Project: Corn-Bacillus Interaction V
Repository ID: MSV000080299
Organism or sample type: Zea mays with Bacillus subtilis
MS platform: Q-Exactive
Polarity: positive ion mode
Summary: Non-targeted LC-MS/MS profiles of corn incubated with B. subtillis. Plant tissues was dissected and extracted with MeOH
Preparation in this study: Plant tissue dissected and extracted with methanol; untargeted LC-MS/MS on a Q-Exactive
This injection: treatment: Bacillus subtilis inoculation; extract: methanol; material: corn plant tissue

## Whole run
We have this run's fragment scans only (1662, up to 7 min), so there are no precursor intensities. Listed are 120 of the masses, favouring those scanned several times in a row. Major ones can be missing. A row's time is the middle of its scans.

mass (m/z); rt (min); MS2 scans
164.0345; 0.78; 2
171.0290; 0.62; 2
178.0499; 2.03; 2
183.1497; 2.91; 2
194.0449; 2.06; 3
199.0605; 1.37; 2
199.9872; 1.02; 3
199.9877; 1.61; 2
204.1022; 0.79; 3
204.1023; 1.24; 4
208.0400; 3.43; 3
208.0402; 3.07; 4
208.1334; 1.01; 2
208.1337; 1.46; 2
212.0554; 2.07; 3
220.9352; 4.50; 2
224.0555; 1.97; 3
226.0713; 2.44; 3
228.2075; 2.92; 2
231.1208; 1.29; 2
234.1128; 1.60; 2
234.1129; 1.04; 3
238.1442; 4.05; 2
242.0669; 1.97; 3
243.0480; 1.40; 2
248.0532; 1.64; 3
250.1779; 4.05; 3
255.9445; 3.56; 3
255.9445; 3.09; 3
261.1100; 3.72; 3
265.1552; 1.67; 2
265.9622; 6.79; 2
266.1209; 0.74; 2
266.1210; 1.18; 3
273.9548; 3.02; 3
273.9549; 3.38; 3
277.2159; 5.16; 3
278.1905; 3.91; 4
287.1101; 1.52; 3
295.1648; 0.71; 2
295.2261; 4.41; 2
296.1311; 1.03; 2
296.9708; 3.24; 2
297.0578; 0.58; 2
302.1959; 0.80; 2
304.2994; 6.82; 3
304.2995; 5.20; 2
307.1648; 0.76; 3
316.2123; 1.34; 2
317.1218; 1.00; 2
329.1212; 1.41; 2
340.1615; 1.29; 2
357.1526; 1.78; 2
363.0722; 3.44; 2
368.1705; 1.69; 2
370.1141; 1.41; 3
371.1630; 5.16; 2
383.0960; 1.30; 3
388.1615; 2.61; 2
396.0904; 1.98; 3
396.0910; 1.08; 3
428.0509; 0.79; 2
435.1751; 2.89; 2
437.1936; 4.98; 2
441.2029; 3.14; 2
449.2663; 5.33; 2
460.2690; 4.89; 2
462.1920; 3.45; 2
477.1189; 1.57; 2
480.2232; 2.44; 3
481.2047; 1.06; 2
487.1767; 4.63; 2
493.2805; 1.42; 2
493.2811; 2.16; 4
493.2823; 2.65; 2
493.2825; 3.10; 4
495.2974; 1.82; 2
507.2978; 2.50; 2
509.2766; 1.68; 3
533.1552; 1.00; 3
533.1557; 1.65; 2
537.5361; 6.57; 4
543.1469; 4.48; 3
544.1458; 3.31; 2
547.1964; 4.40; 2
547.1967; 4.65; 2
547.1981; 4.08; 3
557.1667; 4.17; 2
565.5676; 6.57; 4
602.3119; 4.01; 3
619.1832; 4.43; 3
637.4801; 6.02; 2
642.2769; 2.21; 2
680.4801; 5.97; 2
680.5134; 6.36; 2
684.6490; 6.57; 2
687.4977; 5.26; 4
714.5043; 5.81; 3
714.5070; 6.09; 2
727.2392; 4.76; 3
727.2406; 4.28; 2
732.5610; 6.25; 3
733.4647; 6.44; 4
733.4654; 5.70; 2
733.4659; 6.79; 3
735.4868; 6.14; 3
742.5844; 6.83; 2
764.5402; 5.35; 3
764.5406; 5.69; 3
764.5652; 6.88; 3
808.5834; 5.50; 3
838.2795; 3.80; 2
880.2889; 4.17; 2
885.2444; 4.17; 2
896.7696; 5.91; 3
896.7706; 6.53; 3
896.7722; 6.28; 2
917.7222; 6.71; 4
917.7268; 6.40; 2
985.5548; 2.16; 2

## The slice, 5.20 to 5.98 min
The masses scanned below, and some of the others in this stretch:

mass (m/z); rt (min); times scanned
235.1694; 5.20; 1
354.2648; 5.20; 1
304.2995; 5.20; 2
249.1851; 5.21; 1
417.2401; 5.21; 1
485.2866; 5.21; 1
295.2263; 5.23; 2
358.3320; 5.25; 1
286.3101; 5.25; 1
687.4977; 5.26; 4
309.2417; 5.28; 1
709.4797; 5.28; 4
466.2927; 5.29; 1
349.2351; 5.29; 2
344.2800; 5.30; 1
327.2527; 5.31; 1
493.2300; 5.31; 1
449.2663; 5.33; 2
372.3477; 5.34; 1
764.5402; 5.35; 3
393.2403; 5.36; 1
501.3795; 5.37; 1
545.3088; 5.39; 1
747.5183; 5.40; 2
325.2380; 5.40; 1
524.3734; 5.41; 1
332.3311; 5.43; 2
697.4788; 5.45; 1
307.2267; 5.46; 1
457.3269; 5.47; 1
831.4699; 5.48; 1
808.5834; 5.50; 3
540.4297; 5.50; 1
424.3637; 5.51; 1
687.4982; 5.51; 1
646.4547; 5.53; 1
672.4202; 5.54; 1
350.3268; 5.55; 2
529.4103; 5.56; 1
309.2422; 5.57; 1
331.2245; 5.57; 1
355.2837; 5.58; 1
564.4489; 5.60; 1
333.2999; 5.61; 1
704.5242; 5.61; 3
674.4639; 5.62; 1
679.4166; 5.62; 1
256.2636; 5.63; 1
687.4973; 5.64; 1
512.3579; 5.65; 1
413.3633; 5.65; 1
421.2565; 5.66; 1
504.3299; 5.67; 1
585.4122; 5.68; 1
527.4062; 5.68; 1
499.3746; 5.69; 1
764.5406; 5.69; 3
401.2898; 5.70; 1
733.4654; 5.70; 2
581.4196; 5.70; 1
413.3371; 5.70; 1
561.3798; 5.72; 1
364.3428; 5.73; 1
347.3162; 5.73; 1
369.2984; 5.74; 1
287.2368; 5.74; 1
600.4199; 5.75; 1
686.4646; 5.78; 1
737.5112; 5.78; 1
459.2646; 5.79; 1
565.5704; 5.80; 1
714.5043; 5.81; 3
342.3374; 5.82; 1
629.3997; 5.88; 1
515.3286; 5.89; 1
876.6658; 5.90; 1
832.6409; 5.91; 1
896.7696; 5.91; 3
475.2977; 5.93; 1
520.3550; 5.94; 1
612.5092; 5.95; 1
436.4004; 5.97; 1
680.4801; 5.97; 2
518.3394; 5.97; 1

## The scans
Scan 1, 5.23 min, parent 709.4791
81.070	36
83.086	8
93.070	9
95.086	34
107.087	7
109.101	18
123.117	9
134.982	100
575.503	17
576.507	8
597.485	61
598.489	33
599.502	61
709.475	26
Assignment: Fragments: 599.502 C37H68NaO4+, 134.982 CH5NaO4P+, 109.101 C8H13+, 95.086 C7H11+, 93.070 C7H9+, 81.070 C6H9+. Likely formula C38H71O8P ([M+Na]+, ion C38H71NaO8P+). Class: Glycerophospholipids.

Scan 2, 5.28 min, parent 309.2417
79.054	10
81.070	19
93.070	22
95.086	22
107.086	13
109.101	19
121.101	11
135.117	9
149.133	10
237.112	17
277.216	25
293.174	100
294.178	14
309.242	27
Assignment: Losses from the precursor: CH4O to 277.216. Ion formula probably C19H33O3+.

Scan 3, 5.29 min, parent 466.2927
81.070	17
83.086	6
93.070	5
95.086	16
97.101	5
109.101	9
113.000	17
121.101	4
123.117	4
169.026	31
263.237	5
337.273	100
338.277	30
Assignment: Assigned product ions: 337.273 C21H37O3+, 169.026 C4H10O5P+, 113.000 CH6O4P+, 109.101 C8H13+, 95.086 C7H11+, 81.070 C6H9+. [M+NH4]+ of C22H41O7P; a weak lead is CCCCCC=CCC=CCCCCCCCC(=O)OCC(O)COP(=O)(O)OC or something close to it. Class: Glycerophospholipids.

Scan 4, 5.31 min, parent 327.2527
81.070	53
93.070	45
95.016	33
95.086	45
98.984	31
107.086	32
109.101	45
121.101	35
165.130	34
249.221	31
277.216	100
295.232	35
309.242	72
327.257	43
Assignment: Peaks explained: 309.242 C19H33O3+, 277.216 C18H29O2+, 109.101 C8H13+, 81.070 C6H9+. Likely formula C19H34O4 ([M+H]+, ion C19H35O4+).

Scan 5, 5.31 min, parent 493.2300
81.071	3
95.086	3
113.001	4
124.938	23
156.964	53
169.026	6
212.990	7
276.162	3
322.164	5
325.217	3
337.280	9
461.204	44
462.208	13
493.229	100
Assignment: Appears at about the same time as scan 3, and the two masses fit one molecule, C22H41O7P, as [M+NH4]+ there and [M+2Na-H]+ here. Without that clue: Losses from the precursor: CH4O to 461.204. Fragments with one fitting formula: 95.086 C7H11+, 81.071 C6H9+.

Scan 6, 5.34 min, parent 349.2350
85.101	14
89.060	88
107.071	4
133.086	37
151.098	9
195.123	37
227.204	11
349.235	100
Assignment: Appears at about the same time as scan 4, and the two masses fit one molecule, C19H34O4, as [M+H]+ there and [M+Na]+ here. So this ion is probably C19H34NaO4+.

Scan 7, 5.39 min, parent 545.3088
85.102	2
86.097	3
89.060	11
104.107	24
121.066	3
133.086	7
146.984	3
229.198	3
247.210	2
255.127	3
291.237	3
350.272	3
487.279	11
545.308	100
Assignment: Fragments with one fitting formula: 133.086 C6H13O3+, 104.107 C5H14NO+, 89.060 C4H9O2+, 86.097 C5H12N+, 85.102 C6H13+. Often a marker: 133.086 (polyethylene glycol unit), 104.107 (choline), 89.060 (polyethylene glycol unit); isomers are possible.

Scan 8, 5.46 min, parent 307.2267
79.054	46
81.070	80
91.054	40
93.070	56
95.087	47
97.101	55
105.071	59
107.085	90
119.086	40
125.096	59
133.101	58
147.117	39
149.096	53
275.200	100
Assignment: Assigned product ions: 275.200 C18H27O2+, 107.085 C8H11+, 81.070 C6H9+. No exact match. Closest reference: FA 18:3;O2 ([M+H-H2O]+ 293.2111), shifted by +14.0157 (+CH2). Ion formula C19H31O3+. Reads as one more CH2 (methylated form or homolog). The link is tentative.

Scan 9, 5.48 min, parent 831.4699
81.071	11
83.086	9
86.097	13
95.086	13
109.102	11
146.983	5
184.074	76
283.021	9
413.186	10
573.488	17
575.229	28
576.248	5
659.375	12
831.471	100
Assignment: Fragments with one fitting formula: 95.086 C7H11+, 86.097 C5H12N+, 83.086 C6H11+, 81.071 C6H9+.

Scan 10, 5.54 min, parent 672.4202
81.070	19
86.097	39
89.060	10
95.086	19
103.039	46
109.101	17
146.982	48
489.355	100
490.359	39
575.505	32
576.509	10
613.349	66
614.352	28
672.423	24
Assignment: Losses from the precursor: C3H9N to 613.349. Likely the lipid PC 25:1;O (C33H64NO9P, [M+Na]+).

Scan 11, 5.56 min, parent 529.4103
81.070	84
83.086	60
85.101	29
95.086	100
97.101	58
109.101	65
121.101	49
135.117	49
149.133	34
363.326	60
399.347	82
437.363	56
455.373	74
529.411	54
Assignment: Ion formula probably C30H57O7+.

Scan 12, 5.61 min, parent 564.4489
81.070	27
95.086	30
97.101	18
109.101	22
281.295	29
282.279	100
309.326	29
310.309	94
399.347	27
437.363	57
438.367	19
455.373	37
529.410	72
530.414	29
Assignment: Losses from the precursor: H2O + NH3 to 529.410. Composition C30H62NO8+; not identified further. This scan alone may not settle the call.

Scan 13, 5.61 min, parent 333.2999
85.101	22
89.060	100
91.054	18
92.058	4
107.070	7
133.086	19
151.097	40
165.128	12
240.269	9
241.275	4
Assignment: [M+H]+ of C19H40O4; a weak lead is 2-[2-(2-tridecoxyethoxy)ethoxy]ethanol, CCCCCCCCCCCCCOCCOCCOCCO or something close to it. Class: Organooxygen compounds.

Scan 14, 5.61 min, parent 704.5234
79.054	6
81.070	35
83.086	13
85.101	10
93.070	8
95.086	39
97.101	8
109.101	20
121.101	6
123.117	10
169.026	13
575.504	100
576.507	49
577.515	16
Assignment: Assigned ions: 575.504 C37H67O4+, 95.086 C7H11+. Likely formula C38H71O8P ([M+NH4]+, ion C38H75NO8P+). Class: Glycerophospholipids.

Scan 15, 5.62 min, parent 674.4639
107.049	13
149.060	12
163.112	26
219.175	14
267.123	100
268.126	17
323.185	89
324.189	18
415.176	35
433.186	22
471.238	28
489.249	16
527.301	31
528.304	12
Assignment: Assigned ions: 323.185 C18H27O5+, 267.123 C14H19O5+. Likely CC(C)(C)c1cc(CCC(=O)OCC(CO)(CO)COC(=O)CCc2cc(C(C)(C)C)c(O)c(C(C)(C)C)c2)cc(C(C)(C)C)c1O (C39H60O8, [M+NH4]+). Class: Benzene and substituted derivatives.
Chance of each structure for C39H60O8 [M+NH4]+: CC(C)(C)c1cc(CCC(=O)OCC(CO)(CO)COC(=O)CCc2cc(C(C)(C)C)c(O)c(C(C)(C)C)c2)cc(C(C)(C)C)c1O, p=0.75; not listed, p=0.25

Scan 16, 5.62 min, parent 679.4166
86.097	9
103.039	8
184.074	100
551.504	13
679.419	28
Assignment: Comes out with scan 15, and together they fit one molecule, C39H60O8, as [M+NH4]+ there and [M+Na]+ here. Without that clue: Fragments with one fitting formula: 103.039 C4H7O3+, 86.097 C5H12N+.

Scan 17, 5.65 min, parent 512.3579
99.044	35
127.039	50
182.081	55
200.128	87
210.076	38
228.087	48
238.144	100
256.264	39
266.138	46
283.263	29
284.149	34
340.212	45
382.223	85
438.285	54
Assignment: Assigned ions: 382.223 C20H32NO6+, 238.144 C13H20NO3+, 200.128 C10H18NO3+, 182.081 C9H12NO3+. Ion formula probably C28H50NO7+.

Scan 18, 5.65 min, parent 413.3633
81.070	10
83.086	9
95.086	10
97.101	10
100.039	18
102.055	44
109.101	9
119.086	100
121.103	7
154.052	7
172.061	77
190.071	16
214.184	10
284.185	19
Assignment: Composition C25H49O4+; not identified further. This scan alone may not settle the call.

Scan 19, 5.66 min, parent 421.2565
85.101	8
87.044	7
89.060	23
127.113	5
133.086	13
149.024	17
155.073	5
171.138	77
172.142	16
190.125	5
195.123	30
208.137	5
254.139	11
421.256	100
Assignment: Likely formula C22H38O6 ([M+Na]+, ion C22H38NaO6+). This ion alone may not settle the call.

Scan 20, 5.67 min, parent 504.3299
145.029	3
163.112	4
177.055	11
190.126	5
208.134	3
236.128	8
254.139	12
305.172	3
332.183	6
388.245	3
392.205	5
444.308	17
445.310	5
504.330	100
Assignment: Losses from the precursor: C2H4O2 to 444.308. Ion formula probably C27H47NNaO6+. This scan alone may not settle the call.

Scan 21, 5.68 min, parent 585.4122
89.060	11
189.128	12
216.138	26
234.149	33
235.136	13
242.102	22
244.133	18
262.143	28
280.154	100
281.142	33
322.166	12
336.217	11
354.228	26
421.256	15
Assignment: Fragments with one fitting formula: 89.060 C4H9O2+. Tentative formulas, best first: C31H57N2O8+ 0.29.

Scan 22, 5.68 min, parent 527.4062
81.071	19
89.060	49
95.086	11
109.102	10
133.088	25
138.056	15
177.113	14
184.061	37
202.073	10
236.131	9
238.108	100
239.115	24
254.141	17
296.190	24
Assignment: Fragments with one fitting formula: 138.056 C7H8NO2+, 109.102 C8H13+, 95.086 C7H11+, 89.060 C4H9O2+, 81.071 C6H9+. Often a marker: 89.060 (polyethylene glycol unit); isomers are possible.

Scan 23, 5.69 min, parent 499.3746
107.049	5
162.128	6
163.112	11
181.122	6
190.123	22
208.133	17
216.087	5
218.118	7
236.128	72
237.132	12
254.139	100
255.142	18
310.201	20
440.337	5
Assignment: Assigned ions: 310.201 C17H28NO4+, 254.139 C13H20NO4+, 236.128 C13H18NO3+, 208.133 C12H18NO2+, 190.123 C12H16NO+, 163.112 C11H15O+. Ion formula probably C27H51N2O6+.

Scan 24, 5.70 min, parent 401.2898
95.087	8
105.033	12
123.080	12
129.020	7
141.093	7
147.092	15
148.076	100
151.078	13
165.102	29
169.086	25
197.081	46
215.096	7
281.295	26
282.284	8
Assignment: Peaks explained: 197.081 C10H13O4+, 169.086 C9H13O3+, 123.080 C8H11O+, 105.033 C7H5O+. Ion formula probably C22H41O6+. Some main peaks are unassigned, so the spectrum may be mixed.

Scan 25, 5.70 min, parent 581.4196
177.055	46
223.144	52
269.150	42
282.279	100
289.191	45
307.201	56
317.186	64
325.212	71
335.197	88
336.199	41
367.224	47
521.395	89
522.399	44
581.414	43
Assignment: No annotation.

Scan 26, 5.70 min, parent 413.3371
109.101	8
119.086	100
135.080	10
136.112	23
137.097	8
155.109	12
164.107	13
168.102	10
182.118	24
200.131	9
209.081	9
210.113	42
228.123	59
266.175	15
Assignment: Fragments: 228.123 C11H18NO4+, 119.086 C9H11+. Ion formula probably C23H45N2O4+.

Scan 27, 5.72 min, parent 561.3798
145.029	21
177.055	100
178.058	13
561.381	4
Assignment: Likely COc1cc(C=CC(=O)OCC2COC(=O)CCCCCCCCCCCCCCCCCCCO2)ccc1O (C33H52O7, [M+H]+).
Chance of each structure for C33H52O7 [M+H]+: COc1cc(C=CC(=O)OCC2COC(=O)CCCCCCCCCCCCCCCCCCCO2)ccc1O, p=0.72; not listed, p=0.28

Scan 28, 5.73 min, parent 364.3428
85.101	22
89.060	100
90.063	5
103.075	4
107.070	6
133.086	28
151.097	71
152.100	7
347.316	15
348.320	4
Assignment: Losses from the precursor: NH3 to 347.316. Fragments: 347.316 C20H43O4+, 151.097 C6H15O4+, 107.070 C4H11O3+, 85.101 C6H13+. [M+NH4]+ of C20H42O4; a weak lead is 2-[2-(2-tetradecoxyethoxy)ethoxy]ethanol, CCCCCCCCCCCCCCOCCOCCOCCO or something close to it. Class: Organooxygen compounds.

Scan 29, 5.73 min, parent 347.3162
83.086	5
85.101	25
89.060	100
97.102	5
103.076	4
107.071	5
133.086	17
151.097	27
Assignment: Elutes with scan 28, and together they fit one molecule, C20H42O4, as [M+NH4]+ there and [M+H]+ here. [M+H]+ of C20H42O4; probably 2-[2-(2-tetradecoxyethoxy)ethoxy]ethanol, CCCCCCCCCCCCCCOCCOCCOCCO or a near isomer. Class: Organooxygen compounds.

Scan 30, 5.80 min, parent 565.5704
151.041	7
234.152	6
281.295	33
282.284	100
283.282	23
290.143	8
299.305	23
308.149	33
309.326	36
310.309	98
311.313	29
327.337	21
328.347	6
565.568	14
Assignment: Peaks explained: 327.337 C20H43N2O+, 310.309 C20H40NO+, 309.326 C20H41N2+, 299.305 C18H39N2O+, 281.295 C18H37N2+. Composition C36H73N2O2+; not identified further.

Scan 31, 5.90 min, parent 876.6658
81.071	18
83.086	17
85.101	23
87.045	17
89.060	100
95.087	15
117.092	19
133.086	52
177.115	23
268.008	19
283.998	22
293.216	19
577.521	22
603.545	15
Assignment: Composition C44H94NO15+; not identified further. This scan alone may not settle the call.

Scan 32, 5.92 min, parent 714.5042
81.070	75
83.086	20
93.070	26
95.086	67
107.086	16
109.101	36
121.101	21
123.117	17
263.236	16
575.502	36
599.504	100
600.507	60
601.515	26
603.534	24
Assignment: Fragments: 575.502 C37H67O4+, 95.086 C7H11+, 81.070 C6H9+. Ion formula probably C39H73NO8P+.

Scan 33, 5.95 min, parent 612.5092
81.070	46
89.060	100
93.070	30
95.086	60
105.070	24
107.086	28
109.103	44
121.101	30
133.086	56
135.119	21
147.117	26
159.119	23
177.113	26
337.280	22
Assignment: Likely formula C32H66O9 ([M+NH4]+, ion C32H70NO9+). Class: Organooxygen compounds. This scan alone may not settle the call.
Chance of each structure for C32H66O9 [M+NH4]+: CCCCCCCCCCCCCCCCOCCOCCOCCOCCOCCOCCOCCOCCO, p=0.43; not listed, p=0.57

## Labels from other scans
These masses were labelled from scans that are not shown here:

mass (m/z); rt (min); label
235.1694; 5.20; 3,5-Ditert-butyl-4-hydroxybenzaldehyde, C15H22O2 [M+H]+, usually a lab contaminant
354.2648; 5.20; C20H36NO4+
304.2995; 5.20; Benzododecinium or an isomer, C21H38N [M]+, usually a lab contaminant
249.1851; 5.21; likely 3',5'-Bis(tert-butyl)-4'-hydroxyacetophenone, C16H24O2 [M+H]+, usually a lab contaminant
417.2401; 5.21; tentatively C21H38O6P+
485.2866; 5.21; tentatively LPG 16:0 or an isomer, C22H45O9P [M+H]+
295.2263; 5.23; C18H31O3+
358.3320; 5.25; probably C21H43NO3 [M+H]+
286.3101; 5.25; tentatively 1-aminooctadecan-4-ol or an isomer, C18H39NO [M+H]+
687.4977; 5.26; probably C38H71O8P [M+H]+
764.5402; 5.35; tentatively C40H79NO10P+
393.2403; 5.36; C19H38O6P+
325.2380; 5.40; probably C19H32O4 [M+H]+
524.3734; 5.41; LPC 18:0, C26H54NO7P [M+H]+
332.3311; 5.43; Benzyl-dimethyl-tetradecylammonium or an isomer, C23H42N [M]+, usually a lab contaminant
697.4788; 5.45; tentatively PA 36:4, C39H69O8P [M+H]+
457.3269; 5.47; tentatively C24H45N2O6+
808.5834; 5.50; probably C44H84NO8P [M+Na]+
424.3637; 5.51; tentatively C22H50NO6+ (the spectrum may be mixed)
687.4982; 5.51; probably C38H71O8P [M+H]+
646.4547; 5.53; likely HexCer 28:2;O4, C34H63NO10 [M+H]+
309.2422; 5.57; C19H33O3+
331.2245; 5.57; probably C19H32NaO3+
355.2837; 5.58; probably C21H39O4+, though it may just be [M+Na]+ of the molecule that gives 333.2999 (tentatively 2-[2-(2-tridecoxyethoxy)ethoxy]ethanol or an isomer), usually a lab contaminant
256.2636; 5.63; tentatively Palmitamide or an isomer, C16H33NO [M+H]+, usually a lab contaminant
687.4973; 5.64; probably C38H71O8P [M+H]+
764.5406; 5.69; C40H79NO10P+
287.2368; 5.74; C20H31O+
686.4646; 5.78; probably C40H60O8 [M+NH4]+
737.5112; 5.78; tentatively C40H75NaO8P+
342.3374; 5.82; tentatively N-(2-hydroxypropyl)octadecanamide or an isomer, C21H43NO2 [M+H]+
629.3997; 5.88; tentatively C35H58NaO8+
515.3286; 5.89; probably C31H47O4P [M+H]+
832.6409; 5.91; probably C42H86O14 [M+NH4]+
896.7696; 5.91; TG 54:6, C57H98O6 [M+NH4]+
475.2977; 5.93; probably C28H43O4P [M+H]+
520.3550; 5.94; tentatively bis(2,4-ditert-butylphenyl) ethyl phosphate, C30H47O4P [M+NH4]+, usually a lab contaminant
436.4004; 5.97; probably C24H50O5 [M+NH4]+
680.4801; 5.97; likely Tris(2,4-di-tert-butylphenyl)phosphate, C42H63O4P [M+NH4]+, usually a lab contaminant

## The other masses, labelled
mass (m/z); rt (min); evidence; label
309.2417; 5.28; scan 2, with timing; probably [M+H-H2O]+ of the molecule that gives 327.2527 (C19H34O4)
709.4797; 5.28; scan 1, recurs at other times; probably C38H71O8P [M+Na]+ (perhaps background, or a peak's tail)
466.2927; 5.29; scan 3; tentatively CCCCCC=CCC=CCCCCCCCC(=O)OCC(O)COP(=O)(O)OC or an isomer, C22H41O7P [M+NH4]+
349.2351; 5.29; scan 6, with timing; probably [M+Na]+ of the molecule that gives 327.2527 (C19H34O4)
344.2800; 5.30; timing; probably [M+NH4]+ of the molecule that gives 327.2527 (C19H34O4)
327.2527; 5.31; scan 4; probably C19H34O4 [M+H]+
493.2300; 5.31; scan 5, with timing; probably [M+2Na-H]+ of the molecule that gives 466.2927 (tentatively CCCCCC=CCC=CCCCCCCCC(=O)OCC(O)COP(=O)(O)OC or an isomer)
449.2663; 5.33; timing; probably [M+H]+ of the molecule that gives 466.2927 (tentatively CCCCCC=CCC=CCCCCCCCC(=O)OCC(O)COP(=O)(O)OC or an isomer)
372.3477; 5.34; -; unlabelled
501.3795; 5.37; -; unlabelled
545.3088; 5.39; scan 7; unlabelled
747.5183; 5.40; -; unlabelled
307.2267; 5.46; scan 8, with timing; probably [M+H-H2O]+ of the molecule that gives 325.2380 (C19H32O4)
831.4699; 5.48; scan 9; unlabelled
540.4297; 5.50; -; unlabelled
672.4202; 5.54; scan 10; likely PC 25:1;O, C33H64NO9P [M+Na]+
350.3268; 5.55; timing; probably [M+NH4]+ of the molecule that gives 333.2999 (tentatively 2-[2-(2-tridecoxyethoxy)ethoxy]ethanol or an isomer), usually a lab contaminant
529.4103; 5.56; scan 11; tentatively C30H57O7+
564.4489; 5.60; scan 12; probably C30H62NO8+
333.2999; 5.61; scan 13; tentatively 2-[2-(2-tridecoxyethoxy)ethoxy]ethanol or an isomer, C19H40O4 [M+H]+, usually a lab contaminant
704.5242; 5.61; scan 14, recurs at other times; probably C38H71O8P [M+NH4]+ (perhaps background, or a peak's tail)
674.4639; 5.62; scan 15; likely CC(C)(C)c1cc(CCC(=O)OCC(CO)(CO)COC(=O)CCc2cc(C(C)(C)C)c(O)c(C(C)(C)C)c2)cc(C(C)(C)C)c1O, C39H60O8 [M+NH4]+, usually a lab contaminant
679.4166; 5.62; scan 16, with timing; probably [M+Na]+ of the molecule that gives 674.4639 (C39H60O8), usually a lab contaminant
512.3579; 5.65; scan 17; tentatively C28H50NO7+
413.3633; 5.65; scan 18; probably C25H49O4+
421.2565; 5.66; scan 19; probably C22H38O6 [M+Na]+
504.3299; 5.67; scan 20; tentatively C27H47NNaO6+
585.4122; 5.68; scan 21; unlabelled
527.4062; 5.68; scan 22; unlabelled
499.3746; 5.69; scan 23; tentatively C27H51N2O6+
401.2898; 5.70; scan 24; tentatively C22H41O6+ (the spectrum may be mixed)
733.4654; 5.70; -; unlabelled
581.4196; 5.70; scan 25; unlabelled
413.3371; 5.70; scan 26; tentatively C23H45N2O4+
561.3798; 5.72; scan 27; likely COc1cc(C=CC(=O)OCC2COC(=O)CCCCCCCCCCCCCCCCCCCO2)ccc1O, C33H52O7 [M+H]+
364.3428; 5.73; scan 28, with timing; probably [M+NH4]+ of the molecule that gives 347.3162 (likely 2-[2-(2-tetradecoxyethoxy)ethoxy]ethanol or an isomer), usually a lab contaminant
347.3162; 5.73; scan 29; likely 2-[2-(2-tetradecoxyethoxy)ethoxy]ethanol or an isomer, C20H42O4 [M+H]+, usually a lab contaminant
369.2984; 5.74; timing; probably [M+Na]+ of the molecule that gives 347.3162 (likely 2-[2-(2-tetradecoxyethoxy)ethoxy]ethanol or an isomer), usually a lab contaminant
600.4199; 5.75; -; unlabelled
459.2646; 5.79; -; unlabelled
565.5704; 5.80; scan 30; C36H73N2O2+
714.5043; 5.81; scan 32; tentatively C39H73NO8P+
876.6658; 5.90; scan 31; probably C44H94NO15+
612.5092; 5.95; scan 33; probably C32H66O9 [M+NH4]+
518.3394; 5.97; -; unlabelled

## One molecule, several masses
- At 5.29 min, 3 masses probably come from one molecule, tentatively CCCCCC=CCC=CCCCCCCCC(=O)OCC(O)COP(=O)(O)OC or an isomer (C22H41O7P): 466.2927 [M+NH4]+, 449.2663 [M+H]+ and 493.2300 [M+2Na-H]+.
- At 5.31 min, 4 masses probably come from one molecule, C19H34O4: 327.2527 [M+H]+, 349.2351 [M+Na]+, 344.2800 [M+NH4]+ and 309.2417 [M+H-H2O]+.
- At 5.40 min, 2 masses probably come from one molecule, C19H32O4: 325.2380 [M+H]+ and 307.2267 [M+H-H2O]+.
- At 5.61 min, 2 masses probably come from one molecule, tentatively 2-[2-(2-tridecoxyethoxy)ethoxy]ethanol or an isomer (C19H40O4), usually a lab contaminant: 333.2999 [M+H]+ and 350.3268 [M+NH4]+.
- At 5.62 min, 2 masses probably come from one molecule, likely CC(C)(C)c1cc(CCC(=O)OCC(CO)(CO)COC(=O)CCc2cc(C(C)(C)C)c(O)c(C(C)(C)C)c2)cc(C(C)(C)C)c1O (C39H60O8), usually a lab contaminant: 674.4639 [M+NH4]+ and 679.4166 [M+Na]+.
- At 5.73 min, 3 masses probably come from one molecule, likely 2-[2-(2-tetradecoxyethoxy)ethoxy]ethanol or an isomer (C20H42O4), usually a lab contaminant: 347.3162 [M+H]+, 369.2984 [M+Na]+ and 364.3428 [M+NH4]+.